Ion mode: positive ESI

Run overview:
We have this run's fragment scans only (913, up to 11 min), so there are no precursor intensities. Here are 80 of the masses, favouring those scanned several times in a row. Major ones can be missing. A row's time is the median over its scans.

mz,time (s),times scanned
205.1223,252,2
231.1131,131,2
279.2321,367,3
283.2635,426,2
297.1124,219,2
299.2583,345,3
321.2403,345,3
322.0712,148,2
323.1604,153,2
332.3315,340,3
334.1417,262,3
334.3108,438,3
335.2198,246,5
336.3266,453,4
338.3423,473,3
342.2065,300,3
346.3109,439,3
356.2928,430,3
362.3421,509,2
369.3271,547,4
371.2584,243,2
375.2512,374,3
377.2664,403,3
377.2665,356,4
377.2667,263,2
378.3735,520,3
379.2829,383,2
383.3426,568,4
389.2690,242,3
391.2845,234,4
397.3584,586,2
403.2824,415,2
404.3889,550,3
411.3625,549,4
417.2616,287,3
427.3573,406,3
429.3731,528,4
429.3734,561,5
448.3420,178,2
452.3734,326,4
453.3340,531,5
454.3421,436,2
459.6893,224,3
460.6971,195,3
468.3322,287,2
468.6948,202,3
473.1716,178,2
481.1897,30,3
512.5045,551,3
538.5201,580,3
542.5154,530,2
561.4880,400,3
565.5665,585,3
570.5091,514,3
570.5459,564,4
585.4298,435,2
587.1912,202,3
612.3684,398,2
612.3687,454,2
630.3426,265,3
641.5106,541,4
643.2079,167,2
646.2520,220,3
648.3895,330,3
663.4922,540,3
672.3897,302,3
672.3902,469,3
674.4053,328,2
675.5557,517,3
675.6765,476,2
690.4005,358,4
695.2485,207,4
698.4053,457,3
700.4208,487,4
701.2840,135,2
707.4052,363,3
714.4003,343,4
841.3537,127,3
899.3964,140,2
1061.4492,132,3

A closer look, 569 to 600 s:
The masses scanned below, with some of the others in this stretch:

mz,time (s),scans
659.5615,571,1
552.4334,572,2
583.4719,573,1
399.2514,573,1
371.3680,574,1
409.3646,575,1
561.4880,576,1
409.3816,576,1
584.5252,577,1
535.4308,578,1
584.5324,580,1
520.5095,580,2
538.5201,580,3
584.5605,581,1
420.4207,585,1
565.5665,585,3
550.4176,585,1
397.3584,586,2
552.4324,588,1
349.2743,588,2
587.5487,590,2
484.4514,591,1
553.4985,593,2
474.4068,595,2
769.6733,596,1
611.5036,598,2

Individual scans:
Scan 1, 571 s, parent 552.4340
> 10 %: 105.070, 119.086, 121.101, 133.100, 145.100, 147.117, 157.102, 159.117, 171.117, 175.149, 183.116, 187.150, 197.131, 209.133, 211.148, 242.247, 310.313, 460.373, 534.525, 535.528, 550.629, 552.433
Low-mass fragments fit 171.117 C13H15+, 159.117 C12H15+, 157.102 C12H13+, 147.117 C11H15+, 121.101 C9H13+, 105.070 C8H9+.

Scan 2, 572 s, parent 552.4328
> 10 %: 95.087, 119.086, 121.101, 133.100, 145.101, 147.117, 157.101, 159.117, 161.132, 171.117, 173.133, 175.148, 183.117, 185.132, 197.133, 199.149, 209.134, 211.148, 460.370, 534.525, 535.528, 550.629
Low-mass fragments fit 173.133 C13H17+, 171.117 C13H15+, 161.132 C12H17+, 159.117 C12H15+, 157.101 C12H13+, 147.117 C11H15+, 145.101 C11H13+, 121.101 C9H13+, 119.086 C9H11+.

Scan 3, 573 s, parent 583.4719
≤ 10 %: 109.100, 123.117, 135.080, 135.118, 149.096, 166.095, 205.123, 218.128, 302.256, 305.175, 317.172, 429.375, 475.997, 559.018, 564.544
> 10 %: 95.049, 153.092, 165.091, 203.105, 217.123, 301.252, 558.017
Ion formula probably C38H63O4+. Confidence 0.77.
Annotated peaks: 305.175 = C18H25O4+; 301.252 = C21H33O+; 217.123 = C14H17O2+; 205.123 = C13H17O2+; 165.091 = C10H13O2+; 153.092 = C9H13O2+; 149.096 = C10H13O+; 123.117 = C9H15+; 109.100 = C8H13+; 95.049 = C6H7O+

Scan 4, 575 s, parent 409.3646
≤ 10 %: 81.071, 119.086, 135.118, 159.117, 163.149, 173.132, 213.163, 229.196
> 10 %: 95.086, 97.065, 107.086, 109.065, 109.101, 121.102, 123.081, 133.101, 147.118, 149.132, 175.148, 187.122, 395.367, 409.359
Low-mass fragments fit 173.132 C13H17+, 163.149 C12H19+, 159.117 C12H15+, 149.132 C11H17+, 133.101 C10H13+, 123.081 C8H11O+, 121.102 C9H13+, 119.086 C9H11+, 109.101 C8H13+, 109.065 C7H9O+, 107.086 C8H11+, 97.065 C6H9O+, 95.086 C7H11+.

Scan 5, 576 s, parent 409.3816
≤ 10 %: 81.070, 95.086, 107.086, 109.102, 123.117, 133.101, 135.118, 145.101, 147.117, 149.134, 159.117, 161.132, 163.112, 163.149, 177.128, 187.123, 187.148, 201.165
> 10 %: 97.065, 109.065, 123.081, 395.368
Low-mass fragments fit 163.149 C12H19+, 163.112 C11H15O+, 159.117 C12H15+, 147.117 C11H15+, 145.101 C11H13+, 133.101 C10H13+, 123.117 C9H15+, 123.081 C8H11O+, 109.065 C7H9O+, 107.086 C8H11+, 97.065 C6H9O+, 95.086 C7H11+, 81.070 C6H9+.

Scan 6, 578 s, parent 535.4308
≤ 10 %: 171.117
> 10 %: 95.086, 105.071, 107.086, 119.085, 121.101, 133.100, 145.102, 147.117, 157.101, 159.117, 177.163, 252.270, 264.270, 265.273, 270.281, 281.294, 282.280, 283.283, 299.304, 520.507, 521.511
Low-mass fragments fit 171.117 C13H15+, 159.117 C12H15+, 147.117 C11H15+, 145.102 C11H13+, 121.101 C9H13+, 119.085 C9H11+, 107.086 C8H11+, 95.086 C7H11+.

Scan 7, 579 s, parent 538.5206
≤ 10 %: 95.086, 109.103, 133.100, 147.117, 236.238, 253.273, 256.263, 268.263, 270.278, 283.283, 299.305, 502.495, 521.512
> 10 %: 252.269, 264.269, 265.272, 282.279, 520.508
Lipid: Cer 18:1;O2/16:0 (C34H67NO3, [M+H]+).
Annotated peaks: 520.508 = C34H66NO2+ (loss of H2O); 282.279 = C18H36NO+; 264.269 = C18H34N+; 252.269 = C17H34N+

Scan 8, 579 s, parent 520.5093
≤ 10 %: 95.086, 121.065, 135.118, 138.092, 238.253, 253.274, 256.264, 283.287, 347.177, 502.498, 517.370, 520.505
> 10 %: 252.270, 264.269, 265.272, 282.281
Elutes with scan 7, and together they fit one molecule, C34H67NO3, as [M+H]+ there and [M+H-H2O]+ here. That would make the ion C34H66NO2+.
Annotated peaks: 520.505 = C34H66NO2+ precursor; 502.498 = C34H64NO+ (loss of H2O); 264.269 = C18H34N+; 256.264 = C16H34NO+; 252.270 = C17H34N+; 238.253 = C16H32N+; 121.065 = C8H9O+

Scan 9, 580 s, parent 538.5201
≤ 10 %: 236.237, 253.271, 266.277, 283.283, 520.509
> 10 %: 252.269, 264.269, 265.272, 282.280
[M+H]+ of Cer 18:1;O2/16:0, C34H67NO3 (rule-based lipid annotation).
Annotated peaks: 282.280 = C18H36NO+; 264.269 = C18H34N+; 252.269 = C17H34N+

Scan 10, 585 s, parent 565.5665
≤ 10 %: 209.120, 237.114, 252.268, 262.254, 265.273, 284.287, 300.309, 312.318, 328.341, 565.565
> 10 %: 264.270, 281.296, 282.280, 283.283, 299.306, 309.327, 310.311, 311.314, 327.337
[M+H]+ of C36H72N2O2; probably N-[2-(hexadecanoylamino)ethyl]octadecanamide, CCCCCCCCCCCCCCCCCC(=O)NCCNC(=O)CCCCCCCCCCCCCCC or a near isomer. Confidence 0.73.
Annotated peaks: 565.565 = C36H73N2O2+ precursor; 327.337 = C20H43N2O+; 310.311 = C20H40NO+; 309.327 = C20H41N2+; 299.306 = C18H39N2O+; 282.280 = C18H36NO+; 281.296 = C18H37N2+; 264.270 = C18H34N+

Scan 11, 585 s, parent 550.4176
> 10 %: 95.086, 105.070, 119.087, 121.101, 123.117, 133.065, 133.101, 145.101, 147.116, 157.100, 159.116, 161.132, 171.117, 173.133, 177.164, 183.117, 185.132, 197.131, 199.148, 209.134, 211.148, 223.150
Low-mass fragments fit 171.117 C13H15+, 161.132 C12H17+, 133.101 C10H13+, 123.117 C9H15+, 105.070 C8H9+, 95.086 C7H11+.

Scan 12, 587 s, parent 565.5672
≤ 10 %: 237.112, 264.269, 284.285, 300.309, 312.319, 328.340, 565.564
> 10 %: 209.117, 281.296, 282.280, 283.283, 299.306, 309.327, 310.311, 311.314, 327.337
[M+H]+ of C36H72N2O2; probably N-[2-(hexadecanoylamino)ethyl]octadecanamide, CCCCCCCCCCCCCCCCCC(=O)NCCNC(=O)CCCCCCCCCCCCCCC or a near isomer. Confidence 0.73. Likely class: Fatty Acyls.
Annotated peaks: 565.564 = C36H73N2O2+ precursor; 327.337 = C20H43N2O+; 310.311 = C20H40NO+; 309.327 = C20H41N2+; 299.306 = C18H39N2O+; 282.280 = C18H36NO+; 281.296 = C18H37N2+; 264.269 = C18H34N+

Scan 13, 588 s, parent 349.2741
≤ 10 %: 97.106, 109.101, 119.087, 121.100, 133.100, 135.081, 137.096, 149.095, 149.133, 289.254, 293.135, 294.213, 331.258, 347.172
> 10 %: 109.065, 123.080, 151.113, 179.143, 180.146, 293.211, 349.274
Ion C22H37O3+, likely [M+H]+ of C22H36O3; structure open. Confidence 0.79.
Annotated peaks: 349.274 = C22H37O3+ precursor; 293.211 = C18H29O3+ (loss of C4H8); 179.143 = C12H19O+; 151.113 = C10H15O+; 135.081 = C9H11O+; 123.080 = C8H11O+; 109.101 = C8H13+; 109.065 = C7H9O+
Structure candidates for C22H36O3 [M+H]+, most likely first: CCCC=Cc1oc(CCCCCCCCCCC(=O)O)c(C)c1C 0.23; something else 0.77

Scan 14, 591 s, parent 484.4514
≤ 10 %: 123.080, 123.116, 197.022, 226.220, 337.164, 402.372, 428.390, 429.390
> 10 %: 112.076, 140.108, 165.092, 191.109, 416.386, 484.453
Low-mass fragments fit 165.092 C10H13O2+, 123.080 C8H11O+, 112.076 C6H10NO+.

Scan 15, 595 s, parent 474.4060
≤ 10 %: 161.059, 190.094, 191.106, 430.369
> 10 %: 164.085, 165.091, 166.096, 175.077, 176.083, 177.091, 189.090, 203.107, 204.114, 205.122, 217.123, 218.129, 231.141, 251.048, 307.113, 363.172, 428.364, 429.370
Formula candidates: C29H52N3O2+ 0.32. Precursor loses C2H6O to 428.364.

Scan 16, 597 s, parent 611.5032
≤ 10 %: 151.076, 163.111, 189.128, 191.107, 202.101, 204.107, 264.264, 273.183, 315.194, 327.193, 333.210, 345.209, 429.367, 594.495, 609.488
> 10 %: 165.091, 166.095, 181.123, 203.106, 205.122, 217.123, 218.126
Ion formula probably C40H67O4+. Confidence 0.59.
Annotated peaks: 217.123 = C14H17O2+; 205.122 = C13H17O2+; 203.106 = C13H15O2+; 191.107 = C12H15O2+; 189.128 = C13H17O+; 181.123 = C11H17O2+; 165.091 = C10H13O2+

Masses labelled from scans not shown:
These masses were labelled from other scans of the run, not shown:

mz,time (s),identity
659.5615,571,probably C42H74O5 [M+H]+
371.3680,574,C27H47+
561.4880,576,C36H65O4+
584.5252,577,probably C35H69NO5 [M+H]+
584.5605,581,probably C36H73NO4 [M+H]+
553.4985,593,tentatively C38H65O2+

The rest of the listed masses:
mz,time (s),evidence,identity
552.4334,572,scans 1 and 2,no label
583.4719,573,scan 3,tentatively C38H63O4+
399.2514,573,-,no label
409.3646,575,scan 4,no label
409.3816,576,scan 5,no label
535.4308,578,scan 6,no label
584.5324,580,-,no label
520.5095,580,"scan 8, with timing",probably [M+H-H2O]+ of the molecule that gives 538.5201 (Cer 18:1;O2/16:0)
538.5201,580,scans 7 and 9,"Cer 18:1;O2/16:0, C34H67NO3 [M+H]+"
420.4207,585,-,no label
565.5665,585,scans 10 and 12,"likely N-[2-(hexadecanoylamino)ethyl]octadecanamide or an isomer, C36H72N2O2 [M+H]+, usually a lab contaminant"
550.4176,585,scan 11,no label
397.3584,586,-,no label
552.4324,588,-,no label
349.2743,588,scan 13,probably C22H36O3 [M+H]+
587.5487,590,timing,"probably [M+Na]+ of the molecule that gives 565.5665 (likely N-[2-(hexadecanoylamino)ethyl]octadecanamide or an isomer), usually a lab contaminant"
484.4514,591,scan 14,no label
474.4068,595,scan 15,no label
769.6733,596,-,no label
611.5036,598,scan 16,tentatively C40H67O4+

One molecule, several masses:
- At 580 s, 2 masses probably come from one molecule, Cer 18:1;O2/16:0 (C34H67NO3): 538.5201 [M+H]+ and 520.5095 [M+H-H2O]+.
- At 585 s, 2 masses probably come from one molecule, likely N-[2-(hexadecanoylamino)ethyl]octadecanamide or an isomer (C36H72N2O2), usually a lab contaminant: 565.5665 [M+H]+ and 587.5487 [M+Na]+.